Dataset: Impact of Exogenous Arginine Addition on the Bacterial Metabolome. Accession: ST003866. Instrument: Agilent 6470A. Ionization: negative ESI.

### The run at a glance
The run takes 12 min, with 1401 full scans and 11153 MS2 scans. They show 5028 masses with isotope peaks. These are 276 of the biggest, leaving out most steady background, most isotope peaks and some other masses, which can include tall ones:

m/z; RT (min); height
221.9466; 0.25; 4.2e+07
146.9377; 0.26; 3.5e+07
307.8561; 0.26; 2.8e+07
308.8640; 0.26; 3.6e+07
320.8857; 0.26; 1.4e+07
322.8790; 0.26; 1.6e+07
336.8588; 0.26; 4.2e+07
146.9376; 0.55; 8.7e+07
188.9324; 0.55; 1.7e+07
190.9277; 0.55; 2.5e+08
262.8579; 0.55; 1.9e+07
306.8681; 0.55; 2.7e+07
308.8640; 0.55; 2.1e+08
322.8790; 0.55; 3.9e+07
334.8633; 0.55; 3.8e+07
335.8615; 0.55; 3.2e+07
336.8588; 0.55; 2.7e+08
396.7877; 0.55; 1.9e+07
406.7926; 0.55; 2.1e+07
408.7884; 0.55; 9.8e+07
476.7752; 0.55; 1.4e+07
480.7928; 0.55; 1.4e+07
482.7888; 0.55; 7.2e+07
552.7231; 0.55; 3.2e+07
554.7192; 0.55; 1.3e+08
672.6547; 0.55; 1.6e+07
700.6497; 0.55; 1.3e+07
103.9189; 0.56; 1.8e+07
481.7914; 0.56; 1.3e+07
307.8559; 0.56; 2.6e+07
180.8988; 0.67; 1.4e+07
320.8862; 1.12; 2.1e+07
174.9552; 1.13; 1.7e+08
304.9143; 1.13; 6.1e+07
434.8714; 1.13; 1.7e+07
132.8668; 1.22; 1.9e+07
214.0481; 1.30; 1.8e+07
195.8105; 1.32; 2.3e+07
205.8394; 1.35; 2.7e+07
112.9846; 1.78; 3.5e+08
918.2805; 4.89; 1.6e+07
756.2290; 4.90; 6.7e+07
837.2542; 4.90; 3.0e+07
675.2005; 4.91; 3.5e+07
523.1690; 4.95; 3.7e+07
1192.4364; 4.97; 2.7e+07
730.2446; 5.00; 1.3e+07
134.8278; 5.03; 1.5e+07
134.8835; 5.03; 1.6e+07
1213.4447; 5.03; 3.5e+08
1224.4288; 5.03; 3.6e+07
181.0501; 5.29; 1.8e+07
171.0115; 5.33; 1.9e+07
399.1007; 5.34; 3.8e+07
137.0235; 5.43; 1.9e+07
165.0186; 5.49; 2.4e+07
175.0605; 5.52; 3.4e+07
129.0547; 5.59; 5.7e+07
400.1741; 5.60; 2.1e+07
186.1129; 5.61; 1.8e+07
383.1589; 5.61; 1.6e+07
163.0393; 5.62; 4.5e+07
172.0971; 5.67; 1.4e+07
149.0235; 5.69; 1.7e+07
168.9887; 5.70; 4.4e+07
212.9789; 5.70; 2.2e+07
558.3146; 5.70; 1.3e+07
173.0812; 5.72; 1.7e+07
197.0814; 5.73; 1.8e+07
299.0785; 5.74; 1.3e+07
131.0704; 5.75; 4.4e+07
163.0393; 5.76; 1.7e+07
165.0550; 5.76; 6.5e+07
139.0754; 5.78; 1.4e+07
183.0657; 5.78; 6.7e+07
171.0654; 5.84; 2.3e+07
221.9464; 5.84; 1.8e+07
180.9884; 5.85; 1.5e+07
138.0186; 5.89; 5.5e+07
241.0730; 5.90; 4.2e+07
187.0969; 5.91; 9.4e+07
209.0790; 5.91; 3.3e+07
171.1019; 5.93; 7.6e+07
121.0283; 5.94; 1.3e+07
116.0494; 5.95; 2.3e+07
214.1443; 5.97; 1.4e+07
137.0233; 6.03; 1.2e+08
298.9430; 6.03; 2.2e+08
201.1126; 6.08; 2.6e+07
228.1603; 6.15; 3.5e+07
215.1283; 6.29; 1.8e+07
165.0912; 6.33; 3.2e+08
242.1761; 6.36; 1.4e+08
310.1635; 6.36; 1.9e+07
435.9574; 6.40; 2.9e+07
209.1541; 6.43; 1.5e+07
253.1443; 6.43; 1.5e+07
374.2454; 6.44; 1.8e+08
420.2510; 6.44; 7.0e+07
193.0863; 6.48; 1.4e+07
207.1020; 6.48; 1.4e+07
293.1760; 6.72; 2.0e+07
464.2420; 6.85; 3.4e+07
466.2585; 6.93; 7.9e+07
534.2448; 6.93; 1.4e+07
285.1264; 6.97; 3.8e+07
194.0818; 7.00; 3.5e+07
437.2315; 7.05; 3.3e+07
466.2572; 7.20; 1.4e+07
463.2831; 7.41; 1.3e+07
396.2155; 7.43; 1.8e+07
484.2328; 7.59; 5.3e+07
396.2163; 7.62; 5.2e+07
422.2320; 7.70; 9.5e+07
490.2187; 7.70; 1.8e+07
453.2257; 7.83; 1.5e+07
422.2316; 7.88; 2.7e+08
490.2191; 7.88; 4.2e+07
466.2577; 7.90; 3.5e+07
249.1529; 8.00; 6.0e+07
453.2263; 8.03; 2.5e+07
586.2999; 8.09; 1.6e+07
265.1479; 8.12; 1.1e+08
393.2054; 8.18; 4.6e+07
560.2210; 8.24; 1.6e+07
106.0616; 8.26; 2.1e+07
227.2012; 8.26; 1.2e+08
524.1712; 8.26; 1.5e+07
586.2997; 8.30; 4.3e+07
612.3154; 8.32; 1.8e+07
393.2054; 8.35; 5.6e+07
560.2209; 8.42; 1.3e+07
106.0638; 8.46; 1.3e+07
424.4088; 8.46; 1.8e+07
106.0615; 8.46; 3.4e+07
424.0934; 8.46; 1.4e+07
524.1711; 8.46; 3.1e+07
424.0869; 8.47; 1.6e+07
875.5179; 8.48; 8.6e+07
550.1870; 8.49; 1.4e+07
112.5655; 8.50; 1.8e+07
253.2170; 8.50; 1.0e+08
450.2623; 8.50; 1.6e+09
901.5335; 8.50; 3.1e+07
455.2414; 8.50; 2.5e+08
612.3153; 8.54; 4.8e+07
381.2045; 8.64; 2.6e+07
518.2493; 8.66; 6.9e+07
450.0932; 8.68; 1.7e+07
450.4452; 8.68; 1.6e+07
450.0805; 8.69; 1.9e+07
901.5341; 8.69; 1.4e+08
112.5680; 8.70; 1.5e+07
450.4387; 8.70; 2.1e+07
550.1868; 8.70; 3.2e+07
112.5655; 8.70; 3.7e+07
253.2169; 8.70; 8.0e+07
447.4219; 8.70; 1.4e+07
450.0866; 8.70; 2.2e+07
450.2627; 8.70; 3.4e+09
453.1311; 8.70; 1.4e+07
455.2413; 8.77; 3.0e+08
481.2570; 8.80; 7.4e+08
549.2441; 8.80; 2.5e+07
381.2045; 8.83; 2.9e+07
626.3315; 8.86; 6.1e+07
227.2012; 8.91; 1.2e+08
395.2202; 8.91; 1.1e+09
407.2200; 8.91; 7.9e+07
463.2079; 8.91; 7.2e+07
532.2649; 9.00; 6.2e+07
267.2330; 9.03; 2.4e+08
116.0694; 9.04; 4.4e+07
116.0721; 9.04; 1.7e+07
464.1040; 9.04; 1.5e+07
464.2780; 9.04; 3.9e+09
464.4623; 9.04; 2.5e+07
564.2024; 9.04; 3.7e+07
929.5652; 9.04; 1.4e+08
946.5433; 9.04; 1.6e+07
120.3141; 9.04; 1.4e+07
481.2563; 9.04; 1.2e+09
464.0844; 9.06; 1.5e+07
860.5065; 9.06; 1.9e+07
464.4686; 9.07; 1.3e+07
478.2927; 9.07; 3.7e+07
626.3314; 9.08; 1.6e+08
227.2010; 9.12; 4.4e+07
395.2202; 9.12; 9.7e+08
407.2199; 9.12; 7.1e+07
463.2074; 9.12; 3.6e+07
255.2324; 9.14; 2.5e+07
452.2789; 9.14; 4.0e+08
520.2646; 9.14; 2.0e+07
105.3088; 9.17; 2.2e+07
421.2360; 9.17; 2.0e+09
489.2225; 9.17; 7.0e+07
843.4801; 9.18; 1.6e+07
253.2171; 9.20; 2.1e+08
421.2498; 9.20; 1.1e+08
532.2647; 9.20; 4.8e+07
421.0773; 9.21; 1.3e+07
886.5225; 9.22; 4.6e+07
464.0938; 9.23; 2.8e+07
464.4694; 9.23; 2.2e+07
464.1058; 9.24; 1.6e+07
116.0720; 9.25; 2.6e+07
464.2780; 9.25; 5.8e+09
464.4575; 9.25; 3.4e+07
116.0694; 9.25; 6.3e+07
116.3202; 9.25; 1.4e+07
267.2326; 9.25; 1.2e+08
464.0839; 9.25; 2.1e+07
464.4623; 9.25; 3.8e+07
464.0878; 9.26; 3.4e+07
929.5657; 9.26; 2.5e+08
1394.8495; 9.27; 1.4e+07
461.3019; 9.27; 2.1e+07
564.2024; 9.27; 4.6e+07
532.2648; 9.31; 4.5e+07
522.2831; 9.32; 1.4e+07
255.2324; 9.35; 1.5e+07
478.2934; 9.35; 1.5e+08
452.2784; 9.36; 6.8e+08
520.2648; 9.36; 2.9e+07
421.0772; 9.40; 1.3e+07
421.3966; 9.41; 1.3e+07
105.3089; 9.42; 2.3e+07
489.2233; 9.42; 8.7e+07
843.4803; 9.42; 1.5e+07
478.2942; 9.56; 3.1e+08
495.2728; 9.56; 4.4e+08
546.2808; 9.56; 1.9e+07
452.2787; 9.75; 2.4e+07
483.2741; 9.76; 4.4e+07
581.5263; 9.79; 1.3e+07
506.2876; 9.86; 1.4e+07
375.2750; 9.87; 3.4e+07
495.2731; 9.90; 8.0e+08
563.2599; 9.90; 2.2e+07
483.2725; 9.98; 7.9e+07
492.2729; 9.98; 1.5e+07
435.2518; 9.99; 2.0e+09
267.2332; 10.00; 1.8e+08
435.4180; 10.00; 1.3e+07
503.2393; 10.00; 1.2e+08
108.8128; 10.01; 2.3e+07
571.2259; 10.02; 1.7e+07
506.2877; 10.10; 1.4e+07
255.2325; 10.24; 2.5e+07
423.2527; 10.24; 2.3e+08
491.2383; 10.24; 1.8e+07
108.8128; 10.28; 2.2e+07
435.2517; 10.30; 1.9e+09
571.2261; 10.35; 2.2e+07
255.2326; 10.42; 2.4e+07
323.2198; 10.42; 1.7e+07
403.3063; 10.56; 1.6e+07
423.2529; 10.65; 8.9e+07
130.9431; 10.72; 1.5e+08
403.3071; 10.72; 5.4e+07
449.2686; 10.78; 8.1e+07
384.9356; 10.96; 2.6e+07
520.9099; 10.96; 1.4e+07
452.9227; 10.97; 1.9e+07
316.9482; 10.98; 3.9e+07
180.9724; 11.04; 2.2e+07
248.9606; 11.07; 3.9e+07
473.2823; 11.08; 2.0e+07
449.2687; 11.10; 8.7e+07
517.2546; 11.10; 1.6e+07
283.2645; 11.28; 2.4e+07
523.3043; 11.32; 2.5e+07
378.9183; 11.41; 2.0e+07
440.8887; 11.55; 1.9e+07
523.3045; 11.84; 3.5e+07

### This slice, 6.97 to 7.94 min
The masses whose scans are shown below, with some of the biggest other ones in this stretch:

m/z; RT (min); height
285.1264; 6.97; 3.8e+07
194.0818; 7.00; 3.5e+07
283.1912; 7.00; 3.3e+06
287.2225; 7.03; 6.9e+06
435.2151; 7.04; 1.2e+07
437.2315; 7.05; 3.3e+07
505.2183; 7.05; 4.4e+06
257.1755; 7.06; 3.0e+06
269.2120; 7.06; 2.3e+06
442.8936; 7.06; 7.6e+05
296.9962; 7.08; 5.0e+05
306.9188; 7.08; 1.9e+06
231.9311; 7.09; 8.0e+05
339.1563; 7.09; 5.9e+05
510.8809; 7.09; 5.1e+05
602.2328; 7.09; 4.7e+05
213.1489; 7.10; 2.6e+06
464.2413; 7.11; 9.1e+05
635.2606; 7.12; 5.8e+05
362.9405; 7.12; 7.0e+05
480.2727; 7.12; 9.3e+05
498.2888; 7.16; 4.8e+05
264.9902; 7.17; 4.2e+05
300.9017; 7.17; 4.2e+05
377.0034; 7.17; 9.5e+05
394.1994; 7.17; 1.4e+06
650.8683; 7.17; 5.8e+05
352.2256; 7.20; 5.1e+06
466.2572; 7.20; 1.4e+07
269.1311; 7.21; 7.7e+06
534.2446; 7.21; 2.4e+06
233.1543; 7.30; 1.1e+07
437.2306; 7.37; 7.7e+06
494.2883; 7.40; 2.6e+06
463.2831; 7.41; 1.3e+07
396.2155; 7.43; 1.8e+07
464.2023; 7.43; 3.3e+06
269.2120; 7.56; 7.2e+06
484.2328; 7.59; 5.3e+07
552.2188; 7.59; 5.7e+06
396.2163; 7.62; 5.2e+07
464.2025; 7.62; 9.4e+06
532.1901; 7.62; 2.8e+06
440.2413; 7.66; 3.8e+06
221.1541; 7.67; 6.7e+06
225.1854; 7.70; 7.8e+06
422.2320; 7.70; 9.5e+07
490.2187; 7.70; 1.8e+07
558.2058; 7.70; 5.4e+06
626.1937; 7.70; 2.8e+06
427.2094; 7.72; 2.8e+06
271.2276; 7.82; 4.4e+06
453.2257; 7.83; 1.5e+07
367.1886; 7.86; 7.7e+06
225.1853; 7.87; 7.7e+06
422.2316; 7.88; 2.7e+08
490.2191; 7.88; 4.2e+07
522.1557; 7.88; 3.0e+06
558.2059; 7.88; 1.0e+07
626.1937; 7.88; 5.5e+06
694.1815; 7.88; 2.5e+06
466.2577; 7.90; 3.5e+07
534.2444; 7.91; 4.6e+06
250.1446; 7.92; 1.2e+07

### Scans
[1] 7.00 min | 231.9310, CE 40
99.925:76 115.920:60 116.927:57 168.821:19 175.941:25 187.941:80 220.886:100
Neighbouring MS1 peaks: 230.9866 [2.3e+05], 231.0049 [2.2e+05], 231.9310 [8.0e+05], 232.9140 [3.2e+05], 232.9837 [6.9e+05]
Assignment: Likely inorganic or metal-containing ion. (p = 0.80)

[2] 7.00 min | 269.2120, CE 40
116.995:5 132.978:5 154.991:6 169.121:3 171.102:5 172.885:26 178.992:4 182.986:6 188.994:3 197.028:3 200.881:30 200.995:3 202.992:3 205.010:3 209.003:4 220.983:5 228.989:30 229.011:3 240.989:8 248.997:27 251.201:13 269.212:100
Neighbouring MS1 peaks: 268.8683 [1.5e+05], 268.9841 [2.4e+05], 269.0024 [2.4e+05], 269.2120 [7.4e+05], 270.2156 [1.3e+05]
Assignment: Losses from the precursor: H2O to 251.201. Assigned ions: 251.201 C16H27O2-, 171.102 C9H15O3-. Ion formula C16H29O3-; adduct and structure open.

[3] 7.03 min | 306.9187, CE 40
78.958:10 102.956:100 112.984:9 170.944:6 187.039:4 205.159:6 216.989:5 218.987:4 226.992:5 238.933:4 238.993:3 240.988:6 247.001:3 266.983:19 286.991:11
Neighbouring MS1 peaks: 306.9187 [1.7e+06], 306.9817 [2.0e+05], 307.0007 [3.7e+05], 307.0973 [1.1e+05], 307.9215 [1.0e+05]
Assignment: Likely inorganic or metal-containing ion. A better scan would help confirm this. (p = 0.78)

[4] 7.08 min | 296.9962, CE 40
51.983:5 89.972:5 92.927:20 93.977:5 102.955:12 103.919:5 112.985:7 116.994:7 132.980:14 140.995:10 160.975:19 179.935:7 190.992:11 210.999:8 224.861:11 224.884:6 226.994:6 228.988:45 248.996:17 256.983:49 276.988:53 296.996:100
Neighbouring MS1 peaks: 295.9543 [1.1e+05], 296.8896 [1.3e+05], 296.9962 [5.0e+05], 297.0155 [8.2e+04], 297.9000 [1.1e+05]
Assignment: Likely inorganic or metal-containing ion. A better scan would help confirm this. (p = 0.78)

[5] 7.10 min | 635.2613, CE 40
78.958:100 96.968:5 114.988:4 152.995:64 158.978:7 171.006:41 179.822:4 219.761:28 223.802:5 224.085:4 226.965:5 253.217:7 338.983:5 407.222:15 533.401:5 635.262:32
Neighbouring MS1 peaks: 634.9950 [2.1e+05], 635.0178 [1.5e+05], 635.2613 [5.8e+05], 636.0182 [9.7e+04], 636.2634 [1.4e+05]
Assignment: Formula candidates: C25H49O14P2- 0.55; C32H44O11P- 0.38. Top candidate: [M-H]- of C25H50O14P2. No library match.

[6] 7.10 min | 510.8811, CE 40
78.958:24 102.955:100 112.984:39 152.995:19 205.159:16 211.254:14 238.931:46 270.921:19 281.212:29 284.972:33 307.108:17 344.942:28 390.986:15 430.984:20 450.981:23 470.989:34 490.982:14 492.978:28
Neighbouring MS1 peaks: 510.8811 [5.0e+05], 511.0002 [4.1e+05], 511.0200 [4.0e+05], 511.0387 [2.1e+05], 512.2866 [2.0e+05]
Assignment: Likely inorganic or metal-containing ion. (p = 0.65) The spectrum may be mixed.

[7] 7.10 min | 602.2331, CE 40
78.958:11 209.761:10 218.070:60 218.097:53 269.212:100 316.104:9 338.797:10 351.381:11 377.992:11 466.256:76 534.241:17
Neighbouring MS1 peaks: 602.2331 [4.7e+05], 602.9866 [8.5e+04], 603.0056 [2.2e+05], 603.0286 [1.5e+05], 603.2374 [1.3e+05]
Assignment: Formula candidates: C34H37NO7P- 0.24. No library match.

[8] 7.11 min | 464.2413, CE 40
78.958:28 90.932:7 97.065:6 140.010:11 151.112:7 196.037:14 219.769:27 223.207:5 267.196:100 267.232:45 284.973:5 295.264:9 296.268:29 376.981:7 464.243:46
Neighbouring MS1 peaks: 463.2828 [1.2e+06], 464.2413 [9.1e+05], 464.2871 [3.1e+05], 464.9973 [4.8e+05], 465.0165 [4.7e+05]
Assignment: Assigned ions: 267.232 C17H31O2-, 267.196 C16H27O3-. Probably PE 16:1, C21H40NO8P, as [M-H]-. (p = 0.85)

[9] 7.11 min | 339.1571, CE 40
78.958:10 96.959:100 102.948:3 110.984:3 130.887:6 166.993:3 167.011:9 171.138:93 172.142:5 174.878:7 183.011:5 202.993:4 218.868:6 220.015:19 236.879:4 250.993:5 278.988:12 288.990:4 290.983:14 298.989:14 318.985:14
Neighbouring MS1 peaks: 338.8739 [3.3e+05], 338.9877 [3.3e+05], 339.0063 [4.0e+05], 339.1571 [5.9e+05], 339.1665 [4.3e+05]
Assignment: Formula candidates: C13H27N2O6S- 0.13. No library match. The spectrum may be mixed.

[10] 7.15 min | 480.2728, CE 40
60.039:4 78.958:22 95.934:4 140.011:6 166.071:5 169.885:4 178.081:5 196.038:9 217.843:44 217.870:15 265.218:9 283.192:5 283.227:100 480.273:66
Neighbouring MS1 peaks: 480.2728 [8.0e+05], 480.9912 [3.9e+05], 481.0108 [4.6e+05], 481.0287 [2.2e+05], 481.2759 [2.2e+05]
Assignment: Ion C22H43NO8P-, likely [M-H]- of C22H44NO8P; structure open. (p = 0.90).
Ranked candidates for C22H44NO8P [M-H]-: NCCOP(=O)(O)OCC(O)COC(=O)CCCCCCCC1CC1CCCCCCO (in silico), p=4%; not listed, p=96%

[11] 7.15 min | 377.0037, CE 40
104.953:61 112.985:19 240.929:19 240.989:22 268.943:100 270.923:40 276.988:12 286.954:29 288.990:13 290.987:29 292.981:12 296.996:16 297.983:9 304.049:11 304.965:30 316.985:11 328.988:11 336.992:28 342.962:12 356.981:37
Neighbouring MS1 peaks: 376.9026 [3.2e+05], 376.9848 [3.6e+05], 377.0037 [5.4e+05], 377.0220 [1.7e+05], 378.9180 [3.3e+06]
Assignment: Likely inorganic or metal-containing ion. (p = 0.80) The spectrum may be mixed.

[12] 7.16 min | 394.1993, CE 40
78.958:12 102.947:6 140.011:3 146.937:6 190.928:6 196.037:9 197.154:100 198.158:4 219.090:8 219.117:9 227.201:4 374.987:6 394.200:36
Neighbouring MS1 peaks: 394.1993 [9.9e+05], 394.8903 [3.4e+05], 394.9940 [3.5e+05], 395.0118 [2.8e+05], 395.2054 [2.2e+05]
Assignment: Fragment formulas: 227.201 C14H27O2-, 197.154 C12H21O2-, 196.037 C5H11NO5P-, 78.958 O3P-. A weak lead: LPE 12:1, C17H34NO7P, [M-H]-. (p = 0.87)

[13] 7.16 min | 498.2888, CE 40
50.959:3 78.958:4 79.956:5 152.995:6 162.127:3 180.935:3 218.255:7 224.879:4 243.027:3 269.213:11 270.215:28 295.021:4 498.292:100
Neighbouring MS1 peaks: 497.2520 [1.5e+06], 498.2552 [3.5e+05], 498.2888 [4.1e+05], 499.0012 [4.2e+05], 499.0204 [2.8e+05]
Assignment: Tentative composition C26H44NO6S-. The spectrum may be mixed.

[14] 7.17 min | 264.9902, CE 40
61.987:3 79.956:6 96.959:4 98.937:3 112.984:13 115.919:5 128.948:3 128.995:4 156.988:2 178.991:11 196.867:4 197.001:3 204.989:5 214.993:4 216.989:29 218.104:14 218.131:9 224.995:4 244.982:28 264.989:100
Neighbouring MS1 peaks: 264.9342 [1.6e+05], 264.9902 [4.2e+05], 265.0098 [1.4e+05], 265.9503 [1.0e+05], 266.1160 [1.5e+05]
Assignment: Losses from the precursor: HF to 244.982, C3H2O3 to 178.991. No confident formula. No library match. The spectrum may be mixed.

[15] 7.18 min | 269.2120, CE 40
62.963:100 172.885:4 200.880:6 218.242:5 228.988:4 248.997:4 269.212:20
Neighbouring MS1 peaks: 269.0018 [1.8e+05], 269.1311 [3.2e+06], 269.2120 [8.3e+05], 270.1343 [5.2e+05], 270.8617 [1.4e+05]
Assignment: Ion formula C16H29O3-; adduct and structure open. A better scan would help confirm this. Some main peaks are unassigned, so the spectrum may be mixed. The spectrum may be mixed.

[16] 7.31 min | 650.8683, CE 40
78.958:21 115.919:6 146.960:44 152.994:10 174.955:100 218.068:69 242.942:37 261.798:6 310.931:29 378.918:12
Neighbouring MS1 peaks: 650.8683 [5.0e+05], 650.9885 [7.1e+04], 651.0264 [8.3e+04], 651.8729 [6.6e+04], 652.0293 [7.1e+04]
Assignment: Likely inorganic or metal-containing ion. (p = 0.80)

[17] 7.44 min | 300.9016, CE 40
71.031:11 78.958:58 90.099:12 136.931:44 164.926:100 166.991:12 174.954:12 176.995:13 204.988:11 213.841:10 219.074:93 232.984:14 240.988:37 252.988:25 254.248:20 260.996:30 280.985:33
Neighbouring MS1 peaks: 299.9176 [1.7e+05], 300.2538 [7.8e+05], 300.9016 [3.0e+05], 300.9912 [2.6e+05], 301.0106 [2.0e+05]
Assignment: Likely inorganic or metal-containing ion. (p = 0.80) The spectrum may be mixed.

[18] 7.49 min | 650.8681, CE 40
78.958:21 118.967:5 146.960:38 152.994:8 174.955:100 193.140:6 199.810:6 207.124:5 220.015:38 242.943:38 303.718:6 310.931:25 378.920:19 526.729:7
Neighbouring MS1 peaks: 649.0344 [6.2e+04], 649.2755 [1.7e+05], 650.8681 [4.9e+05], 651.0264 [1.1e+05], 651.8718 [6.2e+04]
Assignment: Likely inorganic or metal-containing ion. (p = 0.80)

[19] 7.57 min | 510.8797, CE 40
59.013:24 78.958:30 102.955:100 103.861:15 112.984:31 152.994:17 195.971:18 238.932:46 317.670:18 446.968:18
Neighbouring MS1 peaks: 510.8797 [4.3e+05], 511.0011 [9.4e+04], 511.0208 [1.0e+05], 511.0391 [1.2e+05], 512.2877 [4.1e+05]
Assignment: Likely inorganic or metal-containing ion. (p = 0.80)

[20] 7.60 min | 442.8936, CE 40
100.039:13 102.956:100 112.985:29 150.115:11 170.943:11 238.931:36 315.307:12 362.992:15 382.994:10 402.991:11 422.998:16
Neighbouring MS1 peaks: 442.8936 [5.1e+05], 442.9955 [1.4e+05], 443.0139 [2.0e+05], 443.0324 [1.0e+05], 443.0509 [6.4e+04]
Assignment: Likely inorganic or metal-containing ion. (p = 0.80) The spectrum may be mixed.

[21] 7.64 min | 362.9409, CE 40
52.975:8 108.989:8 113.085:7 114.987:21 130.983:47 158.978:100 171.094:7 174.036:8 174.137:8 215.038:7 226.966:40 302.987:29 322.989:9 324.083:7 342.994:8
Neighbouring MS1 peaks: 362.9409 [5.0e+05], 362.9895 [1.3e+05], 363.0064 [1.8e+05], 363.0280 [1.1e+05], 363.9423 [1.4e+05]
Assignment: Likely inorganic or metal-containing ion. (p = 0.80)

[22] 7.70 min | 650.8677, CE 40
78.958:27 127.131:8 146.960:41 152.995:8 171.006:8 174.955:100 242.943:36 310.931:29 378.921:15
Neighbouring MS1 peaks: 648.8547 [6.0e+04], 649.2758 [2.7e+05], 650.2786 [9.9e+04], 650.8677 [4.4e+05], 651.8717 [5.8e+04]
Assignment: Likely inorganic or metal-containing ion. (p = 0.80)

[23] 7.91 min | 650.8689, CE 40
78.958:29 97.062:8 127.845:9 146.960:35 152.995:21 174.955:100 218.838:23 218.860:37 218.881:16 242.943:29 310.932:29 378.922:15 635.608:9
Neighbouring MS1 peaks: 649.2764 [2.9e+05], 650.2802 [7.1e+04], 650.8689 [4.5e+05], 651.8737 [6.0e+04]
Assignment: Likely inorganic or metal-containing ion. (p = 0.80)

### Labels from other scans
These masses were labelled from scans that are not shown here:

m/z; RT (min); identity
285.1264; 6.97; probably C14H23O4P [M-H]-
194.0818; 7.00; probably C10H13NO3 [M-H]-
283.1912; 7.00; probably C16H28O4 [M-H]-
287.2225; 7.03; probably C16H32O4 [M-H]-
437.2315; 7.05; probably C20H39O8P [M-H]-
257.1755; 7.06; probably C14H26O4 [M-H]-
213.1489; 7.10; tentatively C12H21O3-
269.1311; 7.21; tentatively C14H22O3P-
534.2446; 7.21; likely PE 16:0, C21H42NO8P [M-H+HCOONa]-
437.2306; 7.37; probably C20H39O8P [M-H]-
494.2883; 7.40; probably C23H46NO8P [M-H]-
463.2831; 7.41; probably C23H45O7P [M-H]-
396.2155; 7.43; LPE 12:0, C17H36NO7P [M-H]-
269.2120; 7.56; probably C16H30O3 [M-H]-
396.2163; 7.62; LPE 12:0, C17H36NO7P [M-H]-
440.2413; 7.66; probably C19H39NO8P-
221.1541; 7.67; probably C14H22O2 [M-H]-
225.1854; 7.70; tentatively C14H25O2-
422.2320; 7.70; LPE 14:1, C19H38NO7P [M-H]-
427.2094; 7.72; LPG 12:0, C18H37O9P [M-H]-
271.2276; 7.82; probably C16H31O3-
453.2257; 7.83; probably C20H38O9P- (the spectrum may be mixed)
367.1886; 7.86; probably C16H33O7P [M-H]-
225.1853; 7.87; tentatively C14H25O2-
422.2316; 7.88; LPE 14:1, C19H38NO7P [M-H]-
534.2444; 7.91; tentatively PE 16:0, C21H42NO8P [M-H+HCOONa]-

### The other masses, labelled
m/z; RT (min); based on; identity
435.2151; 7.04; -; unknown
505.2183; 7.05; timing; probably [M-H+HCOONa]- of the molecule that gives 437.2315 (C20H39O8P)
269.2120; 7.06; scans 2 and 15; probably C16H29O3-
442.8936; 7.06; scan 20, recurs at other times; probably an inorganic or metal-containing ion (perhaps background, or a peak's tail)
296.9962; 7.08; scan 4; probably an inorganic or metal-containing ion
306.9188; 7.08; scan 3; probably an inorganic or metal-containing ion
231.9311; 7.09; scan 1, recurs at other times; probably an inorganic or metal-containing ion (perhaps background, or a peak's tail)
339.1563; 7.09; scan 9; unknown
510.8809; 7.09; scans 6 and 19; probably an inorganic or metal-containing ion
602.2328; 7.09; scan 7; unknown
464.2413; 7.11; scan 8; likely PE 16:1, C21H40NO8P [M-H]-
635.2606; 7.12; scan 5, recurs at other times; unknown (perhaps background, or a peak's tail)
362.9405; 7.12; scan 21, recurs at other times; probably an inorganic or metal-containing ion (perhaps background, or a peak's tail)
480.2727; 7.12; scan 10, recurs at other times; probably C22H44NO8P [M-H]- (perhaps background, or a peak's tail)
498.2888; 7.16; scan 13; tentatively C26H44NO6S- (the spectrum may be mixed)
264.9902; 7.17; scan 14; unknown
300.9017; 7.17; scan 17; probably an inorganic or metal-containing ion
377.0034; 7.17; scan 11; probably an inorganic or metal-containing ion
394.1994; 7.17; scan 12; tentatively LPE 12:1, C17H34NO7P [M-H]-
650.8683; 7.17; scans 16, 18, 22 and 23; probably an inorganic or metal-containing ion
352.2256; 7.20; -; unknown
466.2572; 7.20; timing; probably [M-H]- of the molecule that gives 534.2446 (likely PE 16:0)
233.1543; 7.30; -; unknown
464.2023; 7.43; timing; probably [M-H+HCOONa]- of the molecule that gives 396.2155 (LPE 12:0)
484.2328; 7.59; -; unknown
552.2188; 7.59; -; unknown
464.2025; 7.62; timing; probably [M-H+HCOONa]- of the molecule that gives 396.2163 (LPE 12:0)
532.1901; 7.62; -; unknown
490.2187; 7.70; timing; probably [M-H+HCOONa]- of the molecule that gives 422.2320 (LPE 14:1)
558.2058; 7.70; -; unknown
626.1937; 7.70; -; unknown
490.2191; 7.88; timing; probably [M-H+HCOONa]- of the molecule that gives 422.2316 (LPE 14:1)
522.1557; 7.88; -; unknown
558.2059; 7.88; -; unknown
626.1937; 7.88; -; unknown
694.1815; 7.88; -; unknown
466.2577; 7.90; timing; probably [M-H]- of the molecule that gives 534.2444 (tentatively PE 16:0)
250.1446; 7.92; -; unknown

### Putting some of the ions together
- At 7.05 min, 2 masses probably come from one molecule, C20H39O8P: 437.2315 [M-H]- and 505.2183 [M-H+HCOONa]-.
- At 7.21 min, 2 masses probably come from one molecule, likely PE 16:0 (C21H42NO8P): 534.2446 [M-H+HCOONa]- and 466.2572 [M-H]-.
- At 7.43 min, 2 masses probably come from one molecule, LPE 12:0 (C17H36NO7P): 396.2155 [M-H]- and 464.2023 [M-H+HCOONa]-.
- At 7.62 min, 2 masses probably come from one molecule, LPE 12:0 (C17H36NO7P): 396.2163 [M-H]- and 464.2025 [M-H+HCOONa]-.
- At 7.70 min, 2 masses probably come from one molecule, LPE 14:1 (C19H38NO7P): 422.2320 [M-H]- and 490.2187 [M-H+HCOONa]-.
- At 7.88 min, 2 masses probably come from one molecule, LPE 14:1 (C19H38NO7P): 422.2316 [M-H]- and 490.2191 [M-H+HCOONa]-.
- At 7.91 min, 2 masses probably come from one molecule, tentatively PE 16:0 (C21H42NO8P): 534.2444 [M-H+HCOONa]- and 466.2577 [M-H]-.